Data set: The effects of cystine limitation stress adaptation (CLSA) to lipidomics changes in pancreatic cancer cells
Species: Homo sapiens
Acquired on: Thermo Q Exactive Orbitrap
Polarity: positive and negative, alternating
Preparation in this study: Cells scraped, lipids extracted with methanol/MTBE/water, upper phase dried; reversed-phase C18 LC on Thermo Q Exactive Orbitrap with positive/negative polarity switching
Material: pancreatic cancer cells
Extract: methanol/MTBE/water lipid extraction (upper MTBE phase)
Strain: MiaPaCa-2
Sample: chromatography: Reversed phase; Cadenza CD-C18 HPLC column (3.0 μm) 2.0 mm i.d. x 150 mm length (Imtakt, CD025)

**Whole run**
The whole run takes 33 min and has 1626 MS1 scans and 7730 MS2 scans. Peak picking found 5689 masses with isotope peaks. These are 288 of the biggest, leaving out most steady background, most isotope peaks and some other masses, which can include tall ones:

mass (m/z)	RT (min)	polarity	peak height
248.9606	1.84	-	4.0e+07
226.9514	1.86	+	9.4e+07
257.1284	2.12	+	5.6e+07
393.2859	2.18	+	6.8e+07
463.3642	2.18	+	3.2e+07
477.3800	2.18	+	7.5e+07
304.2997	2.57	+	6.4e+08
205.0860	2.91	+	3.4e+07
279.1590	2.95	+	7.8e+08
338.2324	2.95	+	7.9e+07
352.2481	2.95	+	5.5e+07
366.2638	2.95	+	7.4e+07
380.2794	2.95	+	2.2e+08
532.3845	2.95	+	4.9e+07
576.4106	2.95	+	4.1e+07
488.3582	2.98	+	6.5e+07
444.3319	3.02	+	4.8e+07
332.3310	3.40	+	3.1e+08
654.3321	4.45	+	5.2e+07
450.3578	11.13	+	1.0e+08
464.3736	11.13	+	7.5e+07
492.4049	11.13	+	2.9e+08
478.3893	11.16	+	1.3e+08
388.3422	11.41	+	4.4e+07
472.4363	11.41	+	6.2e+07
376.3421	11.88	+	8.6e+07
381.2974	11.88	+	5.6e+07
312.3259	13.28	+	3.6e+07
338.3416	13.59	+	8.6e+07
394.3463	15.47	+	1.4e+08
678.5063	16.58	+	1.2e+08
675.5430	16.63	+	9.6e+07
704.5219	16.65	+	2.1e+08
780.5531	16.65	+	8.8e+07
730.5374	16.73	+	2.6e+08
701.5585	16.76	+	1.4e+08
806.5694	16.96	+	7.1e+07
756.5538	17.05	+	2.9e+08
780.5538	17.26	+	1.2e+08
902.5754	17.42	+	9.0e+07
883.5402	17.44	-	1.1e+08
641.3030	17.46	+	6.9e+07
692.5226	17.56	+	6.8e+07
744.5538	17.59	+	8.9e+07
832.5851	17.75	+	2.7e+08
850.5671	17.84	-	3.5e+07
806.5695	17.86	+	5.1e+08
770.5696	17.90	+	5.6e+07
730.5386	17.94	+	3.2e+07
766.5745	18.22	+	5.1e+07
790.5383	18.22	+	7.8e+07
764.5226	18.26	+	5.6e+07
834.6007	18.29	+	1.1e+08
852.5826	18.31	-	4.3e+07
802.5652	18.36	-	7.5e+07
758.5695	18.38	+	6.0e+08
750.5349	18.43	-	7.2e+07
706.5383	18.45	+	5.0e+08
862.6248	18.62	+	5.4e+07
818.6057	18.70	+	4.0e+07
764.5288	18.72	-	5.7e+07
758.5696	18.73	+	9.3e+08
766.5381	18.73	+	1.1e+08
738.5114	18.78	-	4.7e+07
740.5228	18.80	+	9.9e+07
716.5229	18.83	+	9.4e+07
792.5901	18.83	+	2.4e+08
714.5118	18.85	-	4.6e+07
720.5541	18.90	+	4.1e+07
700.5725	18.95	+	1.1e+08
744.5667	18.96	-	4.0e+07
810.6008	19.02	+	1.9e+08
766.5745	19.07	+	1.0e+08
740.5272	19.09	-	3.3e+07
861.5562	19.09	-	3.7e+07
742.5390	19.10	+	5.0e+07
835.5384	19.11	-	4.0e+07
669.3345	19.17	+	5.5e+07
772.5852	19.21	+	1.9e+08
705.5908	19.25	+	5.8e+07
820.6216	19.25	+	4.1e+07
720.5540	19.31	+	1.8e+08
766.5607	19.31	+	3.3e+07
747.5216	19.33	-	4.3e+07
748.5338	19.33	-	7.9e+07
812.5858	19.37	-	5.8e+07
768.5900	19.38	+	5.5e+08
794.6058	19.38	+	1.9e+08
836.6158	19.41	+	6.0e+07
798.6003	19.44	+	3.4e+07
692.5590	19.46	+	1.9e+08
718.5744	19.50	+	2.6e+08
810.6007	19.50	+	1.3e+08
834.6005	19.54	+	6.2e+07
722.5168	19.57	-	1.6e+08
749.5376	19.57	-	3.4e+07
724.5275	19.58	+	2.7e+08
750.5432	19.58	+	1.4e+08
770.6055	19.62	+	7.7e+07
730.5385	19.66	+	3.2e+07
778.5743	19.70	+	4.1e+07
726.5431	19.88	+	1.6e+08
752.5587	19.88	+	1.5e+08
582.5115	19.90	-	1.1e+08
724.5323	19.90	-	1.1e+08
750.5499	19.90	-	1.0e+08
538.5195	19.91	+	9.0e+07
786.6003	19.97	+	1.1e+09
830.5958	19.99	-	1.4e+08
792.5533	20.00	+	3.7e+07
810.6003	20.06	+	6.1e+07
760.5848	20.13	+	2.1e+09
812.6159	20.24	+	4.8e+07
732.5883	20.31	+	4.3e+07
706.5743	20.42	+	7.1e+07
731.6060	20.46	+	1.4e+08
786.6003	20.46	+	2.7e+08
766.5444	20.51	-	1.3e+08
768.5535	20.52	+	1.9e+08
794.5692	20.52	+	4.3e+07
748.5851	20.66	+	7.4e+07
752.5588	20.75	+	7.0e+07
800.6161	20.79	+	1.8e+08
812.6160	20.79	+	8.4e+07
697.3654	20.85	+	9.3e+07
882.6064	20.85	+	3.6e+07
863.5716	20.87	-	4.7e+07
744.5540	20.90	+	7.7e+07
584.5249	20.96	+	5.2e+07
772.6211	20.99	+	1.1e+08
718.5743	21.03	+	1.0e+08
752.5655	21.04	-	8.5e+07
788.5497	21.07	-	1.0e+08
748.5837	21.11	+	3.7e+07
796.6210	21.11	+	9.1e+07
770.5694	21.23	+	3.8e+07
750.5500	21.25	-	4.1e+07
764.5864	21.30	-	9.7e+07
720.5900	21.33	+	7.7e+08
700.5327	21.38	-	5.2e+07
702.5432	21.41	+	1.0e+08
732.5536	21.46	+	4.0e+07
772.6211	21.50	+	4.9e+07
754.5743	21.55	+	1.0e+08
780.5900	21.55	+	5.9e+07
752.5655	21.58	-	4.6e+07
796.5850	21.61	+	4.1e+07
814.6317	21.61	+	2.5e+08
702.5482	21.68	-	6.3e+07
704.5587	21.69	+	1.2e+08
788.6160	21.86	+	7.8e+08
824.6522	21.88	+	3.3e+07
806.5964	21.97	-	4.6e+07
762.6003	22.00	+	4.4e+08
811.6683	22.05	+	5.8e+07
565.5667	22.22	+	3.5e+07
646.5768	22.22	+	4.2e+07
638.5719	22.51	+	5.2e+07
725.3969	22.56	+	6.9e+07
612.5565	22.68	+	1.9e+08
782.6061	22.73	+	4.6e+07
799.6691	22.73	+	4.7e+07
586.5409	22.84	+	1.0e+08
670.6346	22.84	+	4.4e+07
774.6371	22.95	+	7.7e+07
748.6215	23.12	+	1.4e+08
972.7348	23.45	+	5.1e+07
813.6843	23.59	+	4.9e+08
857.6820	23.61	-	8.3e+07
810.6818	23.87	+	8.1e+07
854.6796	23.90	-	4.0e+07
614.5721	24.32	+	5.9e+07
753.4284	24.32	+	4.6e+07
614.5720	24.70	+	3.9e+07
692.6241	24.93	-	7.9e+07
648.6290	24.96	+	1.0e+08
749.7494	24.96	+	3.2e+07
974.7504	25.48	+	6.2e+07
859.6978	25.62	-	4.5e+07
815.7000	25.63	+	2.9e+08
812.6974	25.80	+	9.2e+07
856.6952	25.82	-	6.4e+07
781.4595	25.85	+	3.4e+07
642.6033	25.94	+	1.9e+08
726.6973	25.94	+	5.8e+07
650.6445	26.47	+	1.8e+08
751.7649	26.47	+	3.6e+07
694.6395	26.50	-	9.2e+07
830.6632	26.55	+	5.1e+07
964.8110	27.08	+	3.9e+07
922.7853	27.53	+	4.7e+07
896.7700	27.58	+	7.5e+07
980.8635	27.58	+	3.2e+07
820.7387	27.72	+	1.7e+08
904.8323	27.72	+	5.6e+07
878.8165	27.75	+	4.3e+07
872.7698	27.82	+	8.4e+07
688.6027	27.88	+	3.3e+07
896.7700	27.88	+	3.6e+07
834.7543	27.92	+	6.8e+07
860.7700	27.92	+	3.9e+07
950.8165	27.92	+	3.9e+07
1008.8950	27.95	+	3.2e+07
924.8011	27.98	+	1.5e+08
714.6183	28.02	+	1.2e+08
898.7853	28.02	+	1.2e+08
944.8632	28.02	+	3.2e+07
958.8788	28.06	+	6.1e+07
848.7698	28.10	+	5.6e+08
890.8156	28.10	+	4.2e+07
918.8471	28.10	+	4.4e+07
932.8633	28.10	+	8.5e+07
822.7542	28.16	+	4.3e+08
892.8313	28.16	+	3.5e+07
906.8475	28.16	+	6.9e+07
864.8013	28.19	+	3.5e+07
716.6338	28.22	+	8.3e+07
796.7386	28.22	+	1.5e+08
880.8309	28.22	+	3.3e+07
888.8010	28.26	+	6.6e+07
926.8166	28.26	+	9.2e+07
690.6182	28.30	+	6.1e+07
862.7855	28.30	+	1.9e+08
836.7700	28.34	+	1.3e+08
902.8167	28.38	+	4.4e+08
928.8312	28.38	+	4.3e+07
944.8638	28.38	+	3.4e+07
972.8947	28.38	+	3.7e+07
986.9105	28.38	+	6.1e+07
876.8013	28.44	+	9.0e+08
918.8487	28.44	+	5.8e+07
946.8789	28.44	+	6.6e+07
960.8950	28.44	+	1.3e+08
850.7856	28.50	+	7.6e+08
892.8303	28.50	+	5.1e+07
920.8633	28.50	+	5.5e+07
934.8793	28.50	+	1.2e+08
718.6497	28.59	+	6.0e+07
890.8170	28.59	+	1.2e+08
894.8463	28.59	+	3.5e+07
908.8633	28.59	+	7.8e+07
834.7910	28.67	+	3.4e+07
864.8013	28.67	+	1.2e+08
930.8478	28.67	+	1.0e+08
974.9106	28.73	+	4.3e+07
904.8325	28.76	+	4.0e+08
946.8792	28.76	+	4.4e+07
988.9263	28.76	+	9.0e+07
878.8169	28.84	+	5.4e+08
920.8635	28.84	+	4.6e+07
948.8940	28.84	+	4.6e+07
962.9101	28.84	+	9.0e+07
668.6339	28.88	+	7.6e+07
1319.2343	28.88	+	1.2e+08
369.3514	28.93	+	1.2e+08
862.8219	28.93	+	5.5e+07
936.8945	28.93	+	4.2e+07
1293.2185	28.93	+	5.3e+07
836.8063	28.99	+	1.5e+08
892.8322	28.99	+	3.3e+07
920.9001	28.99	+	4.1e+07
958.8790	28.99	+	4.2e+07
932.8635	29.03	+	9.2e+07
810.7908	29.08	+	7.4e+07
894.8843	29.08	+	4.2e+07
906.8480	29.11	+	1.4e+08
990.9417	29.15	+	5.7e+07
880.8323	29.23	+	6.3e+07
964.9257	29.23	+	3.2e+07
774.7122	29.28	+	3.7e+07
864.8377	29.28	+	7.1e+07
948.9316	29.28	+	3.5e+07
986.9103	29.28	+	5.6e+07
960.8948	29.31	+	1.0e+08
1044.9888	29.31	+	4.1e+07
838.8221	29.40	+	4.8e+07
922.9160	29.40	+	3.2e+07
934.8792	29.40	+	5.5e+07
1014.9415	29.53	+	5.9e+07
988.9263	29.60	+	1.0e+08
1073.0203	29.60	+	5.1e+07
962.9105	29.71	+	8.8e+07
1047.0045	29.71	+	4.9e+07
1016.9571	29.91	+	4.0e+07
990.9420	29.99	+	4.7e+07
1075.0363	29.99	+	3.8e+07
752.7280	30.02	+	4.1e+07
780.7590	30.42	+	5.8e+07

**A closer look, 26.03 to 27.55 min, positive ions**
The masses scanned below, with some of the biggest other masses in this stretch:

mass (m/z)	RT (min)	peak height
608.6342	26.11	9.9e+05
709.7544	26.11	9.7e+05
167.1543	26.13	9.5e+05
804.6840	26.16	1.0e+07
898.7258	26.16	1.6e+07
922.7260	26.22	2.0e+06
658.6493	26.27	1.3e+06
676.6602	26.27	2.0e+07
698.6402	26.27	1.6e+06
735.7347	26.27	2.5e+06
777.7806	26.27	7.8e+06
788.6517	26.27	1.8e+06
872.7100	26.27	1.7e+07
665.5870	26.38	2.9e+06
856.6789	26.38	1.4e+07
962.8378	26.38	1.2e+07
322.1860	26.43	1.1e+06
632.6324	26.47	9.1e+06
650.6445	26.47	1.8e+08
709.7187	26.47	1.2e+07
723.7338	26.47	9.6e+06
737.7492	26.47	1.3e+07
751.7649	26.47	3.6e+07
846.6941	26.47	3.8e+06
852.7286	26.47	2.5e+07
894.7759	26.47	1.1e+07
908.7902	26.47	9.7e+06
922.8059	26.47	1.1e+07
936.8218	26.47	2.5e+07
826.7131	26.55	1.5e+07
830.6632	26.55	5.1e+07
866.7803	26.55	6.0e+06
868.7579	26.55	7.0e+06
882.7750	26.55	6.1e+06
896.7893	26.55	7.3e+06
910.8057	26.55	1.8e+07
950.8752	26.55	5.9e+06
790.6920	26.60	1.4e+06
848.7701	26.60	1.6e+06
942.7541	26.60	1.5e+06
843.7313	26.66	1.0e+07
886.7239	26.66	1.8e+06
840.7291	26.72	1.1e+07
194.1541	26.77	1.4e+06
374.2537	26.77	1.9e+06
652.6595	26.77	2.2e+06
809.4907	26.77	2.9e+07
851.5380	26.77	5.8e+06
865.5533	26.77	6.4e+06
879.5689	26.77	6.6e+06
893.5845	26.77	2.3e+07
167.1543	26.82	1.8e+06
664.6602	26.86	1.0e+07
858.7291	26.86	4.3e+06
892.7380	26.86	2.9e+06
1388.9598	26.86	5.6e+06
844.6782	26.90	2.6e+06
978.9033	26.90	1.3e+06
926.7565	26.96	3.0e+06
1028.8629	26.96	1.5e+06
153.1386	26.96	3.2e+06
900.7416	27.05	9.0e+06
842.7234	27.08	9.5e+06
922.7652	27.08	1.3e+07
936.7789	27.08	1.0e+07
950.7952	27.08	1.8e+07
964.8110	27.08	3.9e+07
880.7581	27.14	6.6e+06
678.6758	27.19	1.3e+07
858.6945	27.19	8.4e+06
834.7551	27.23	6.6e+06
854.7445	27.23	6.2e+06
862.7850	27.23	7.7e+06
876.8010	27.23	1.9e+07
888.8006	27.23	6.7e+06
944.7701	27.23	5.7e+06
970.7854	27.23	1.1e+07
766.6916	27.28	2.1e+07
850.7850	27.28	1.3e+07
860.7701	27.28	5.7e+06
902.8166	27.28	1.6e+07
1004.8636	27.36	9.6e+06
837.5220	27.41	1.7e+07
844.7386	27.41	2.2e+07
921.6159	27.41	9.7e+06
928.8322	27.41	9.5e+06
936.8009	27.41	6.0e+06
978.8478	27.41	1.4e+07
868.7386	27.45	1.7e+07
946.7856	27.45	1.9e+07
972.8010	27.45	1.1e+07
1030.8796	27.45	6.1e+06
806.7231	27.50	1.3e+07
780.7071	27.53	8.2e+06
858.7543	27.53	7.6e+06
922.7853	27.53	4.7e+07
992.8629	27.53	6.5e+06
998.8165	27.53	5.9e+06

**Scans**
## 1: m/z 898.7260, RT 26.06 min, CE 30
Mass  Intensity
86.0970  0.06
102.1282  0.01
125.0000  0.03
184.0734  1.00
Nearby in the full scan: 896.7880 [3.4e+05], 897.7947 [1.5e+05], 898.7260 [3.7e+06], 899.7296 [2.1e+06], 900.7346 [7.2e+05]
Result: C52H101NO8P+; most likely C52H100NO8P as [M+H]+. No structure assigned. Confidence 0.99.
Peak assignments: 86.0970 C5H12N+ | 184.0734 C5H15NO4P+

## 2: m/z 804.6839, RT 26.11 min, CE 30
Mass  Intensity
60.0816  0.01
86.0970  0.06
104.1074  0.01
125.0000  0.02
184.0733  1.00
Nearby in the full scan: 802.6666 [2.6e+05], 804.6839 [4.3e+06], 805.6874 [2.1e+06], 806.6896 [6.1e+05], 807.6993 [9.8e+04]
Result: Lipid: PC O-38:0 (C46H94NO7P, [M+H]+).
Peak assignments: 86.0970 C5H12N+ | 184.0733 C5H15NO4P+

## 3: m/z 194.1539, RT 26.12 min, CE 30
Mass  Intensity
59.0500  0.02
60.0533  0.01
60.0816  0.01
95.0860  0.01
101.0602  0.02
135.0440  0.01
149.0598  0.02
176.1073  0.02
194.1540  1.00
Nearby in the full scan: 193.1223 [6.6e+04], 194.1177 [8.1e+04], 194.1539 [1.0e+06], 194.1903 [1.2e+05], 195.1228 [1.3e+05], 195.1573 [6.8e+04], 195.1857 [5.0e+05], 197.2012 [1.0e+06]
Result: Best ion formula, uncertain: C12H20NO+.

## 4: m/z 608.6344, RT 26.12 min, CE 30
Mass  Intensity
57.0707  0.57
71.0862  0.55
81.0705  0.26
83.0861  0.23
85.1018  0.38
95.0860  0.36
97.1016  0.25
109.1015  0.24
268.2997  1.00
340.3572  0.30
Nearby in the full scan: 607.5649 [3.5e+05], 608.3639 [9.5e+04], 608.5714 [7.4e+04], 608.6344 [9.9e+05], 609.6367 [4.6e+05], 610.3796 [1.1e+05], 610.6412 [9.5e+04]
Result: C40H82NO2+; most likely C40H81NO2 as [M+H]+. No structure assigned. Confidence 0.97. Likely class: Fatty Acyls.
Peak assignments: 57.0707 C4H9+ | 71.0862 C5H11+ | 81.0705 C6H9+ | 83.0861 C6H11+ | 85.1018 C6H13+ | 95.0860 C7H11+ | 97.1016 C7H13+ | 109.1015 C8H13+ | 268.2997 C18H38N+ | 340.3572 C22H46NO+

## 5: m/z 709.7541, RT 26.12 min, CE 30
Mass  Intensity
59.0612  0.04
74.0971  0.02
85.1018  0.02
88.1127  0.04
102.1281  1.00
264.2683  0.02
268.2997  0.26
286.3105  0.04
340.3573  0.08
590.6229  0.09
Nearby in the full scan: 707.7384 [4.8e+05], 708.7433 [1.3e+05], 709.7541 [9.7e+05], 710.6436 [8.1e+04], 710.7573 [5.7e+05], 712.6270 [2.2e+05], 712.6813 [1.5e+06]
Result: Ranked ion formulas (unconfirmed): C46H97N2O2+, score 0.48. By mass alone: 102.1281 C6H16N+.

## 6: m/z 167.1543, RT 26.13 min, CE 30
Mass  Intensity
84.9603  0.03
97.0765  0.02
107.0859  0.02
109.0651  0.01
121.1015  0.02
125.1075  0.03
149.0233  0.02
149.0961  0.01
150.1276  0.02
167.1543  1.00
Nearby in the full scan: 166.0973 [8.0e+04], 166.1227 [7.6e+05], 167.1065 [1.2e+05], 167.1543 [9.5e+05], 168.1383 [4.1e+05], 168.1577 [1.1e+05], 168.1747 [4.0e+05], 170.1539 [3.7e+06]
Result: Composition C10H19N2+; not identified further. Confidence 0.94.
Peak assignments: 97.0765 C5H9N2+ (C5H10 lost) | 107.0859 C8H11+ (C2H8N2 lost) | 121.1015 C9H13+ (CH6N2 lost) | 125.1075 C7H13N2+ (C3H6 lost) | 150.1276 C10H16N+ (NH3 lost) | 167.1543 C10H19N2+ (precursor)

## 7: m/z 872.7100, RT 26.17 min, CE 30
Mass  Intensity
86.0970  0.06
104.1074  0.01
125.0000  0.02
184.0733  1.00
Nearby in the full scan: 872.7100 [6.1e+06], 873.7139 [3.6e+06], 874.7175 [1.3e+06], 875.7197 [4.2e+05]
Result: C50H99NO8P+; most likely C50H98NO8P as [M+H]+. No structure assigned. Confidence 1.00.
Peak assignments: 86.0970 C5H12N+ | 184.0733 C5H15NO4P+

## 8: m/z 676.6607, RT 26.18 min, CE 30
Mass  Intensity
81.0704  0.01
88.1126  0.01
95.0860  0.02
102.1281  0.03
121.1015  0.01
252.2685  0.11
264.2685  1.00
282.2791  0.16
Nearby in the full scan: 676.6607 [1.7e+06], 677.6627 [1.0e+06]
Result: ceramide; Cer 18:1;O2/26:1; C44H85NO3; [M+H]+.
Peak assignments: 252.2685 C17H34N+ | 264.2685 C18H34N+ | 282.2791 C18H36NO+

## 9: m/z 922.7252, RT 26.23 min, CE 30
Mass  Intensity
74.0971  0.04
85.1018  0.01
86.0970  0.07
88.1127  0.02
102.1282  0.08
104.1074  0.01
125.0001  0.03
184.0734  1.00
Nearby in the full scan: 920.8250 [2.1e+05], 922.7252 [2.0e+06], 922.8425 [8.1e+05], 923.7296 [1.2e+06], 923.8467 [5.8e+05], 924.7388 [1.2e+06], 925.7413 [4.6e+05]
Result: Lipid: PC 46:4 (C54H100NO8P, [M+H]+). Sum composition; the individual chains are not resolved.
Peak assignments: 74.0971 C4H12N+ | 86.0970 C5H12N+ | 102.1282 C6H16N+ | 184.0734 C5H15NO4P+

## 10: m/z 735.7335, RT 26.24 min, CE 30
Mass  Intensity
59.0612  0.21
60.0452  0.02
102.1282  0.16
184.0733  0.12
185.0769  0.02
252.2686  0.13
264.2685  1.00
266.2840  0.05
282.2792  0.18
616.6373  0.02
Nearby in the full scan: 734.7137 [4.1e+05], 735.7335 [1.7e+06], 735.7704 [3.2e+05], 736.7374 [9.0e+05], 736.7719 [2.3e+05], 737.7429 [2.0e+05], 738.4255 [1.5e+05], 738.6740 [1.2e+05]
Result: Ranked ion formulas (unconfirmed): C47H95N2O3+, score 0.59. If right, neutral C47H94N2O3, [M+H]+. Assuming C47H95N2O3+: fragment formulas: 282.2792 C18H36NO+, 266.2840 C18H36N+, 264.2685 C18H34N+, 252.2686 C17H34N+, 102.1282 C6H16N+, 59.0612 C2H7N2+.

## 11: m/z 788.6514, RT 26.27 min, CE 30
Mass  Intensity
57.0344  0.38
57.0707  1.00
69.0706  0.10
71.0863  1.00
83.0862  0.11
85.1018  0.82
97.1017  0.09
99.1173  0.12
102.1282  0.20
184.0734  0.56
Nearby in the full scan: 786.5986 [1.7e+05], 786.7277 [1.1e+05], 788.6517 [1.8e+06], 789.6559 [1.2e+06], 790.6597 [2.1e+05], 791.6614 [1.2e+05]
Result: Level 4: C45H91NO7P+.
Peak assignments: 57.0344 C3H5O+ | 57.0707 C4H9+ | 69.0706 C5H9+ | 71.0863 C5H11+ | 83.0862 C6H11+ | 85.1018 C6H13+ | 97.1017 C7H13+ | 99.1173 C7H15+ | 102.1282 C6H16N+ | 184.0734 C5H15NO4P+

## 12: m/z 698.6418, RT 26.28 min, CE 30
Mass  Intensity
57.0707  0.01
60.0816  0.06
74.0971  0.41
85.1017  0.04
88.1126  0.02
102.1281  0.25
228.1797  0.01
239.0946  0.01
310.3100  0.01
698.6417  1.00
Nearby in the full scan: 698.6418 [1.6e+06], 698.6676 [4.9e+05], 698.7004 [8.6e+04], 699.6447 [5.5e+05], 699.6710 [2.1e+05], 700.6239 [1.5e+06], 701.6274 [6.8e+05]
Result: Elutes with scan 8, and the two masses fit one molecule, C44H85NO3, as [M+H]+ there and [M+Na]+ here. The ion is then C44H85NNaO3+.
Peak assignments: 60.0816 C3H10N+ | 74.0971 C4H12N+ | 85.1017 C6H13+ | 88.1126 C5H14N+ | 102.1281 C6H16N+ | 698.6417 C44H85NNaO3+ (precursor)

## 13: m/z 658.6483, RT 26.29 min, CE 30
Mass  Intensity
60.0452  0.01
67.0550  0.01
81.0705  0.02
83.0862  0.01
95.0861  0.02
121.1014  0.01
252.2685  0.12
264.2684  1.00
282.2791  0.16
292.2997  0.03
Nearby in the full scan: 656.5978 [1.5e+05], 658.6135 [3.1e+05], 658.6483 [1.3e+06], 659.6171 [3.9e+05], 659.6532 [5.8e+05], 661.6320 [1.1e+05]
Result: Lipid: Cer 18:1;O2/26:1 (C44H85NO3, [M+H-H2O]+).
Peak assignments: 252.2685 C17H34N+ | 264.2684 C18H34N+ | 282.2791 C18H36NO+

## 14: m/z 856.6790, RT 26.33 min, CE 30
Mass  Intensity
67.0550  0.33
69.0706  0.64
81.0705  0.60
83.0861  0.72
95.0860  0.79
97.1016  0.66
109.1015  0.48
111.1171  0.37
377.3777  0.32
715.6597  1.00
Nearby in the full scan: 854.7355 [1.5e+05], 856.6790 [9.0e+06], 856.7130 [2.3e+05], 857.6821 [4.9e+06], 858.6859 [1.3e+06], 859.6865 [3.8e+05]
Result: Composition C49H95NO8P+; not identified further. Confidence 0.99.
Peak assignments: 67.0550 C5H7+ | 69.0706 C5H9+ | 81.0705 C6H9+ | 83.0861 C6H11+ | 95.0860 C7H11+ | 97.1016 C7H13+ | 109.1015 C8H13+ | 111.1171 C8H15+ | 377.3777 C26H49O+ | 715.6597 C47H87O4+ (C2H8NO4P lost)

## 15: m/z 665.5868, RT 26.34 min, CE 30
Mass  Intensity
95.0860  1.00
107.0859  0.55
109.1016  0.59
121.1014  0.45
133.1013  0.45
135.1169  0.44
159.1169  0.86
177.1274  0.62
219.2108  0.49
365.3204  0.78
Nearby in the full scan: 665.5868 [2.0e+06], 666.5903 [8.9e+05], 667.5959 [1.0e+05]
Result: C45H77O3+; most likely C45H76O3 as [M+H]+. No structure assigned. Confidence 0.83. Likely class: Steroids and steroid derivatives.
Peak assignments: 95.0860 C7H11+ | 107.0859 C8H11+ | 109.1016 C8H13+ | 121.1014 C9H13+ | 133.1013 C10H13+ | 135.1169 C10H15+ | 159.1169 C12H15+ | 177.1274 C12H17O+ | 219.2108 C16H27+ | 365.3204 C27H41+

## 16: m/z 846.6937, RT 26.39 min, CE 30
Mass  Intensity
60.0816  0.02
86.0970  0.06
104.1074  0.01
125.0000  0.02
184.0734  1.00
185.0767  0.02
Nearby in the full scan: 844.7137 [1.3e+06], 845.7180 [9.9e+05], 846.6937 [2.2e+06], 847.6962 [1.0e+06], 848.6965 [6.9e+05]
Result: Fragments are those of a phosphatidylcholine. Mass fits PC 40:0, C48H96NO8P, as [M+H]+.
Peak assignments: 86.0970 C5H12N+ | 184.0734 C5H15NO4P+

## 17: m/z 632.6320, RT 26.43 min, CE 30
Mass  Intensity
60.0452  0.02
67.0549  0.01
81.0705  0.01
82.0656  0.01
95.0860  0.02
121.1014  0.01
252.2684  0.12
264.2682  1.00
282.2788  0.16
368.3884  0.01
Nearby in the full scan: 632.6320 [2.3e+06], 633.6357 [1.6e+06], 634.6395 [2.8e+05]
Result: Fragments are those of a ceramide. Mass fits Cer 18:1;O2/24:0, C42H83NO3, as [M+H-H2O]+. Double-bond positions are not determined.
Peak assignments: 252.2684 C17H34N+ | 264.2682 C18H34N+ | 282.2788 C18H36NO+

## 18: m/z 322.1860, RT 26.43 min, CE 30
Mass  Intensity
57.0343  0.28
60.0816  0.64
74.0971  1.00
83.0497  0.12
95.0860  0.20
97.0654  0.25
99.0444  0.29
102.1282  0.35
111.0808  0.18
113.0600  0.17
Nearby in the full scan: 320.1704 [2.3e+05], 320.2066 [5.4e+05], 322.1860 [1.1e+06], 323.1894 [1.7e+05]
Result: Best ion formula, uncertain: C14H28NO7+. Confidence 0.76.
Peak assignments: 57.0343 C3H5O+ | 83.0497 C5H7O+ | 95.0860 C7H11+ | 97.0654 C6H9O+ | 99.0444 C5H7O2+ | 111.0808 C7H11O+ | 113.0600 C6H9O2+

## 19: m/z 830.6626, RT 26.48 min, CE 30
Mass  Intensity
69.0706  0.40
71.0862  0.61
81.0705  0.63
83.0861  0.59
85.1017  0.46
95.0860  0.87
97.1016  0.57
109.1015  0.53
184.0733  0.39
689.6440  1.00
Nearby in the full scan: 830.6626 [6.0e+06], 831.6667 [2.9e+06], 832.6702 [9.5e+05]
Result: Composition C47H93NO8P+; not identified further. Confidence 0.99.
Peak assignments: 69.0706 C5H9+ | 71.0862 C5H11+ | 81.0705 C6H9+ | 83.0861 C6H11+ | 85.1017 C6H13+ | 95.0860 C7H11+ | 97.1016 C7H13+ | 109.1015 C8H13+ | 184.0733 C5H15NO4P+ | 689.6440 C45H85O4+ (C2H8NO4P lost)

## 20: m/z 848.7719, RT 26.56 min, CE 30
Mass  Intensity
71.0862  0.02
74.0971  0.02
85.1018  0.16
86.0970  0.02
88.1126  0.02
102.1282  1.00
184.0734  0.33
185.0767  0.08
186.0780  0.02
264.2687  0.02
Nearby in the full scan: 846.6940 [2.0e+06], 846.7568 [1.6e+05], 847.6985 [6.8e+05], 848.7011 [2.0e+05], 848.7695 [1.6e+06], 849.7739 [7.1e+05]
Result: By mass alone: 102.1282 C6H16N+, 85.1018 C6H13+.

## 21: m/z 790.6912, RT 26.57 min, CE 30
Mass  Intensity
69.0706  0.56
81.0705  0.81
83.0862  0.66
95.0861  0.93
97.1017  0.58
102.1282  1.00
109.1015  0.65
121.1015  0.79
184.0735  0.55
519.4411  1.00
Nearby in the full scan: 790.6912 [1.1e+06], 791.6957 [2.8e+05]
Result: Formula only (level 4): ion C49H92NO6+; adduct uncertain.
Peak assignments: 69.0706 C5H9+ | 81.0705 C6H9+ | 83.0862 C6H11+ | 95.0861 C7H11+ | 97.1017 C7H13+ | 102.1282 C6H16N+ | 109.1015 C8H13+ | 121.1015 C9H13+ | 519.4411 C33H59O4+

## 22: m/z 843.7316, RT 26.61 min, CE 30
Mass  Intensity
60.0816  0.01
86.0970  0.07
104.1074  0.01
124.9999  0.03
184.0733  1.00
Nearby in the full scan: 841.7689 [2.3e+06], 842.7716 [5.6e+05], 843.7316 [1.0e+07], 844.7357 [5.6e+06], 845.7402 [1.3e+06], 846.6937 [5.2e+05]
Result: Lipid: SM 44:1;O2 (C49H99N2O6P, [M+H]+).
Peak assignments: 86.0970 C5H12N+ | 184.0733 C5H15NO4P+

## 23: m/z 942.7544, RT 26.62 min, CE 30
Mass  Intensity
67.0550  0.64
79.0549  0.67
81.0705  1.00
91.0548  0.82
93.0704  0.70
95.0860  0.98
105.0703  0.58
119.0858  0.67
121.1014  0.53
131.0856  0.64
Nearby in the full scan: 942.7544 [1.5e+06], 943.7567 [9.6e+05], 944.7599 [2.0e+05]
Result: Composition C61H100NO6+; not identified further. Confidence 1.00. Likely class: Glycerolipids.
Peak assignments: 67.0550 C5H7+ | 79.0549 C6H7+ | 81.0705 C6H9+ | 91.0548 C7H7+ | 93.0704 C7H9+ | 95.0860 C7H11+ | 105.0703 C8H9+ | 119.0858 C9H11+ | 121.1014 C9H13+ | 131.0856 C10H11+

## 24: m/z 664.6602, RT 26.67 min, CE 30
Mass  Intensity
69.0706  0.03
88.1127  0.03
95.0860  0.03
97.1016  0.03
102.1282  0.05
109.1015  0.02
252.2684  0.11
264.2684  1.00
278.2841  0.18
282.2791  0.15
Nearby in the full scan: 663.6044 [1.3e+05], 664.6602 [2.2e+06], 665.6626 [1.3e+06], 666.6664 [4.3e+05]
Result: [M+H]+ of Cer 18:1;O2/25:0, C43H85NO3 (rule-based lipid annotation).
Peak assignments: 102.1282 C6H16N+ | 252.2684 C17H34N+ | 264.2684 C18H34N+ | 278.2841 C19H36N+ | 282.2791 C18H36NO+

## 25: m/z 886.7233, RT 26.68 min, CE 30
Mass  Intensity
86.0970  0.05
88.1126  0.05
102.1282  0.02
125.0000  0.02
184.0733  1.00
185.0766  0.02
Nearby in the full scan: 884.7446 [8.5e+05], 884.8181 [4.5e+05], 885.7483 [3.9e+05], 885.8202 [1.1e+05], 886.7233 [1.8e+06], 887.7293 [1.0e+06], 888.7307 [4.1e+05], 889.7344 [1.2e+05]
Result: Lipid: PC 43:1 (C51H100NO8P, [M+H]+).
Peak assignments: 86.0970 C5H12N+ | 88.1126 C5H14N+ | 184.0733 C5H15NO4P+

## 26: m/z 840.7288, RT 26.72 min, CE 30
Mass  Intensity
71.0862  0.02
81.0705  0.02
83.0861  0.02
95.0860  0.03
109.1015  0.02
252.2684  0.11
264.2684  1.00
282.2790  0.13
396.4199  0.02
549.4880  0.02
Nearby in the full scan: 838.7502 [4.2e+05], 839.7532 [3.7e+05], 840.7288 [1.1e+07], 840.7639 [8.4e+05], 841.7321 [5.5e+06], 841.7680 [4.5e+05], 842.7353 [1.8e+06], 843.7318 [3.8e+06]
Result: HexCer 18:1;O2/26:0, C50H97NO8, [M+H]+; hexosylceramide by its class-specific fragments.
Peak assignments: 252.2684 C17H34N+ | 264.2684 C18H34N+ | 282.2790 C18H36NO+

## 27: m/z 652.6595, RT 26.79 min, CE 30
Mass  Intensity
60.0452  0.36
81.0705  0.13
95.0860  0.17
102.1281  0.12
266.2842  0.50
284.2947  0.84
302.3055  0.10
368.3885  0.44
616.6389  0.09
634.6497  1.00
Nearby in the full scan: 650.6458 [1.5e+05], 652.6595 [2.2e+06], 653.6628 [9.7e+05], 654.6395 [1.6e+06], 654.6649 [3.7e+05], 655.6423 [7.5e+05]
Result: C42H85NO3, seen as [M+H]+: Cer 42:0;O2.
Peak assignments: 95.0860 C7H11+ | 266.2842 C18H36N+ | 284.2947 C18H38NO+ | 302.3055 C18H40NO2+ | 368.3885 C24H50NO+ | 616.6389 C42H82NO+ (2 H2O lost) | 634.6497 C42H84NO2+ (H2O lost)

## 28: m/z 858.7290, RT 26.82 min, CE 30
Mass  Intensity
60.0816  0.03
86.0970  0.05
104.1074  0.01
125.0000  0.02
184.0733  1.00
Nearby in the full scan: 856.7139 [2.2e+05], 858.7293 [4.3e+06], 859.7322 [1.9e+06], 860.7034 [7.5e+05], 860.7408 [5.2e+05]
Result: Lipid: PC O-42:1 (C50H100NO7P, [M+H]+).
Peak assignments: 86.0970 C5H12N+ | 184.0733 C5H15NO4P+

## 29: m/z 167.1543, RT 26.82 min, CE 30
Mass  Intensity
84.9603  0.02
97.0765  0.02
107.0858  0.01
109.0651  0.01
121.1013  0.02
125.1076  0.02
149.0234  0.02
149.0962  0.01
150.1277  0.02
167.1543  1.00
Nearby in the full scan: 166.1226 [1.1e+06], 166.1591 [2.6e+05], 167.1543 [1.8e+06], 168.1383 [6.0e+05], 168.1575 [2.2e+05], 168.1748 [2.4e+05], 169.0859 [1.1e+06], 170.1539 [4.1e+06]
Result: Composition C10H19N2+; not identified further. Confidence 0.94.
Peak assignments: 97.0765 C5H9N2+ (C5H10 lost) | 107.0858 C8H11+ (C2H8N2 lost) | 121.1013 C9H13+ (CH6N2 lost) | 125.1076 C7H13N2+ (C3H6 lost) | 150.1277 C10H16N+ (NH3 lost) | 167.1543 C10H19N2+ (precursor)

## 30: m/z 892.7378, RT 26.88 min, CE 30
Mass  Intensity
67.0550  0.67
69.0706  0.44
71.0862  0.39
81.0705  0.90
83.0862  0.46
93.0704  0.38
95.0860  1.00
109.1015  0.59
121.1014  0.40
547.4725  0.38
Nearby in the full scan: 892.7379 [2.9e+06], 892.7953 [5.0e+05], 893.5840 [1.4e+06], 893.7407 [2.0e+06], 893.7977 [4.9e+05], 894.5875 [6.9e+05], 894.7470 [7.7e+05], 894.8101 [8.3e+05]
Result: Composition C57H98NO6+; not identified further. Confidence 1.00.
Peak assignments: 67.0550 C5H7+ | 69.0706 C5H9+ | 71.0862 C5H11+ | 81.0705 C6H9+ | 83.0862 C6H11+ | 93.0704 C7H9+ | 95.0860 C7H11+ | 109.1015 C8H13+ | 121.1014 C9H13+ | 547.4725 C35H63O4+

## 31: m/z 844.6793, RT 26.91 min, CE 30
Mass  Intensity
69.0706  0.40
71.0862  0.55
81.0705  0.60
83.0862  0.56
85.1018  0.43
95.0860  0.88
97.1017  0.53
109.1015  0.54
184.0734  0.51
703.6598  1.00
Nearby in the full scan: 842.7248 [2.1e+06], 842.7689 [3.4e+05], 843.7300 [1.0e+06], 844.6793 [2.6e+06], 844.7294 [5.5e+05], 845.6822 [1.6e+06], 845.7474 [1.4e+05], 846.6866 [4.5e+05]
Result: Composition C48H95NO8P+; not identified further. Confidence 0.99.
Peak assignments: 69.0706 C5H9+ | 71.0862 C5H11+ | 81.0705 C6H9+ | 83.0862 C6H11+ | 85.1018 C6H13+ | 95.0860 C7H11+ | 97.1017 C7H13+ | 109.1015 C8H13+ | 184.0734 C5H15NO4P+ | 703.6598 C46H87O4+ (C2H8NO4P lost)

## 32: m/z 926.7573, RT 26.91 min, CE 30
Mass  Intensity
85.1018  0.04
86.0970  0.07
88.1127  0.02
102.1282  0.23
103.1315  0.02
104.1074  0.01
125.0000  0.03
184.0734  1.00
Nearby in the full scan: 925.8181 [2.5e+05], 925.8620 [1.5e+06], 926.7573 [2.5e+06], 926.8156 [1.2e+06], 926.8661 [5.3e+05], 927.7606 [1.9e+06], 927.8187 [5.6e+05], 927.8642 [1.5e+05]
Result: [M+H]+ of PC 46:2, C54H104NO8P (rule-based lipid annotation).
Peak assignments: 86.0970 C5H12N+ | 102.1282 C6H16N+ | 184.0734 C5H15NO4P+

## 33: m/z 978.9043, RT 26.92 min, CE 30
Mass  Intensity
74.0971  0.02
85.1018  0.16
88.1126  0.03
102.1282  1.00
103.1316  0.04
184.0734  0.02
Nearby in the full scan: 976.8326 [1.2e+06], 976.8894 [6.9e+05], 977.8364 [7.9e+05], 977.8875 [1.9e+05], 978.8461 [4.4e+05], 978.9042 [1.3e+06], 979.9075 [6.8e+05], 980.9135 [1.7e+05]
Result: By mass alone: 102.1282 C6H16N+, 85.1018 C6H13+.

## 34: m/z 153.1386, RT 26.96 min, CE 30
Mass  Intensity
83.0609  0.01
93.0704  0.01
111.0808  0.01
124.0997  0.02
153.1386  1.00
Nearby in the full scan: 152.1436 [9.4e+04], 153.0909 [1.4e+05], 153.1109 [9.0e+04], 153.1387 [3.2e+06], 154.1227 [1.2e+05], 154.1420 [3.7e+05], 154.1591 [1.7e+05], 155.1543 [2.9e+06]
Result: Composition C9H17N2+; not identified further. Confidence 0.95.
Peak assignments: 83.0609 C4H7N2+ (C5H10 lost) | 93.0704 C7H9+ (C2H8N2 lost) | 153.1386 C9H17N2+ (precursor)

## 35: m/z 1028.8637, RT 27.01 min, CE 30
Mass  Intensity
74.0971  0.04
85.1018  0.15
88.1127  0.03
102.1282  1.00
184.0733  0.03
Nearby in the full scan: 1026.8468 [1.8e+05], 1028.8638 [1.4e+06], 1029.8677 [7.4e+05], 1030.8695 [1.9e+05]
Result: By mass alone: 102.1282 C6H16N+, 85.1018 C6H13+.

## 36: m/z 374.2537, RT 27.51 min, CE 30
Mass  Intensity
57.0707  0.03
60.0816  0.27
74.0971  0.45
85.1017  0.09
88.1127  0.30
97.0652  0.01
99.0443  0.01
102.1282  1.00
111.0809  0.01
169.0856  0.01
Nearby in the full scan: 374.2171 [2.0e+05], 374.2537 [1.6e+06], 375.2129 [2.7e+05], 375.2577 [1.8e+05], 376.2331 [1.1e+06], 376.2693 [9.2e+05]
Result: Best ion formula, uncertain: C19H36NO6+. Confidence 0.62.
Peak assignments: 60.0816 C3H10N+ | 74.0971 C4H12N+ | 85.1017 C6H13+ | 88.1127 C5H14N+ | 102.1282 C6H16N+

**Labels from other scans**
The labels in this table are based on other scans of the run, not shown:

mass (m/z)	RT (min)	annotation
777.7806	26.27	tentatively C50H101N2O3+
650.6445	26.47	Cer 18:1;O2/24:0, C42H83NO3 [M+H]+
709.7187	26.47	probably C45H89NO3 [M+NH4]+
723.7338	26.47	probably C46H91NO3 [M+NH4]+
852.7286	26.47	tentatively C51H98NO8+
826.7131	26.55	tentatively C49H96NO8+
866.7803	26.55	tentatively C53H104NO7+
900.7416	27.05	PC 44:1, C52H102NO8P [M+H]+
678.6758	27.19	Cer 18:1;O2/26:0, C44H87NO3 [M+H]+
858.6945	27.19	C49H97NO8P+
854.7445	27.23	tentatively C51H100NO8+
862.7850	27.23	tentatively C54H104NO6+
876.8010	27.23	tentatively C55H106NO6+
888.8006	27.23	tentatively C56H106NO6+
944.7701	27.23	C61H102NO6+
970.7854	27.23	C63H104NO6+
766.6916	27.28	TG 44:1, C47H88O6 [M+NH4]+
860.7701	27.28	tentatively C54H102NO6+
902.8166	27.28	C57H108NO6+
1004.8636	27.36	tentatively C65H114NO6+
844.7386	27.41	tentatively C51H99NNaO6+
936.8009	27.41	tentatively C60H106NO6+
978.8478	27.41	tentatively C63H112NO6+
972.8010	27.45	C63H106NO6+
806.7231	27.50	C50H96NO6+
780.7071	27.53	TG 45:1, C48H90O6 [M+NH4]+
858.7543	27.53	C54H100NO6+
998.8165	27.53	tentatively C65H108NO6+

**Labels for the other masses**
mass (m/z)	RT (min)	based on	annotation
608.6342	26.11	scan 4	probably C40H81NO2 [M+H]+
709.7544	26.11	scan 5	unlabelled
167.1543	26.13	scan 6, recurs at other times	C10H19N2+ (perhaps background, or a peak's tail)
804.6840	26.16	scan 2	PC O-38:0, C46H94NO7P [M+H]+
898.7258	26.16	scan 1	probably C52H100NO8P [M+H]+
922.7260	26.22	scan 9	PC 46:4, C54H100NO8P [M+H]+
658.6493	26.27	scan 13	Cer 18:1;O2/26:1, C44H85NO3 [M+H-H2O]+
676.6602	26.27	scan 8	Cer 18:1;O2/26:1, C44H85NO3 [M+H]+
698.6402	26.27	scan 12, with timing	probably [M+Na]+ of the molecule that gives 676.6602 (Cer 18:1;O2/26:1)
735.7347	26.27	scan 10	unlabelled
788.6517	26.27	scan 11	C45H91NO7P+
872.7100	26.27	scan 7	probably C50H98NO8P [M+H]+
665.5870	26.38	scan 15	probably C45H76O3 [M+H]+
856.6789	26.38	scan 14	C49H95NO8P+
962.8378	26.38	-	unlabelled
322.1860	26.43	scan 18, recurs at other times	tentatively C14H28NO7+ (perhaps background, or a peak's tail)
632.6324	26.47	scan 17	Cer 18:1;O2/24:0, C42H83NO3 [M+H-H2O]+
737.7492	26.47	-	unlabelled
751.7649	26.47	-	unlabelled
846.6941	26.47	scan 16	PC 40:0, C48H96NO8P [M+H]+
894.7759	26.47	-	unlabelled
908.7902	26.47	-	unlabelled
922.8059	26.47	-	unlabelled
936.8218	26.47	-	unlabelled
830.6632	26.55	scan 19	C47H93NO8P+
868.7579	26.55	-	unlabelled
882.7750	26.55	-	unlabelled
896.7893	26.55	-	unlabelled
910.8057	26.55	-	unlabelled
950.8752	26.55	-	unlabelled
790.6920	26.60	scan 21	C49H92NO6+
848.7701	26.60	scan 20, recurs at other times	unlabelled (perhaps background, or a peak's tail)
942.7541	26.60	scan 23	C61H100NO6+
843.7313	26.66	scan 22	SM 44:1;O2, C49H99N2O6P [M+H]+
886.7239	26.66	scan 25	PC 43:1, C51H100NO8P [M+H]+
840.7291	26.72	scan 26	HexCer 18:1;O2/26:0, C50H97NO8 [M+H]+
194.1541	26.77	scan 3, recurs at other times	tentatively C12H20NO+ (perhaps background, or a peak's tail)
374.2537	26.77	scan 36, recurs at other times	tentatively C19H36NO6+ (perhaps background, or a peak's tail)
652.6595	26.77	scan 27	putatively Cer 42:0;O2, C42H85NO3 [M+H]+
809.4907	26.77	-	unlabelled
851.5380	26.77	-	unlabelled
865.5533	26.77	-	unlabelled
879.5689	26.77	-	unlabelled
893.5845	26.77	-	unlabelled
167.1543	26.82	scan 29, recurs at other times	C10H19N2+ (perhaps background, or a peak's tail)
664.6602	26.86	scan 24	Cer 18:1;O2/25:0, C43H85NO3 [M+H]+
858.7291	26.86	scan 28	PC O-42:1, C50H100NO7P [M+H]+
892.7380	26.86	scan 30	C57H98NO6+
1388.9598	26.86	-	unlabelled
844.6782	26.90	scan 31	C48H95NO8P+
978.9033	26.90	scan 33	unlabelled
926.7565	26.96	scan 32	PC 46:2, C54H104NO8P [M+H]+
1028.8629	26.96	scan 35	unlabelled
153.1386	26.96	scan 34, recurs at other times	C9H17N2+ (perhaps background, or a peak's tail)
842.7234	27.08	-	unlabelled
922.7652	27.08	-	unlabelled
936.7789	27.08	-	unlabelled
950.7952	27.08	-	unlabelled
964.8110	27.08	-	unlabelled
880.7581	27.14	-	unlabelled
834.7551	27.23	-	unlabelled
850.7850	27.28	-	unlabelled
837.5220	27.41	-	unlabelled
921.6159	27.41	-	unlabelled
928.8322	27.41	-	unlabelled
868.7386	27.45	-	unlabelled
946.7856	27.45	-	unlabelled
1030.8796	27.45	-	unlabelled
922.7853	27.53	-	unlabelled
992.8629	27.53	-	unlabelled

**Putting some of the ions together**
- At 26.27 min, 2 masses probably come from one molecule, Cer 18:1;O2/26:1 (C44H85NO3): 676.6602 [M+H]+ and 698.6402 [M+Na]+.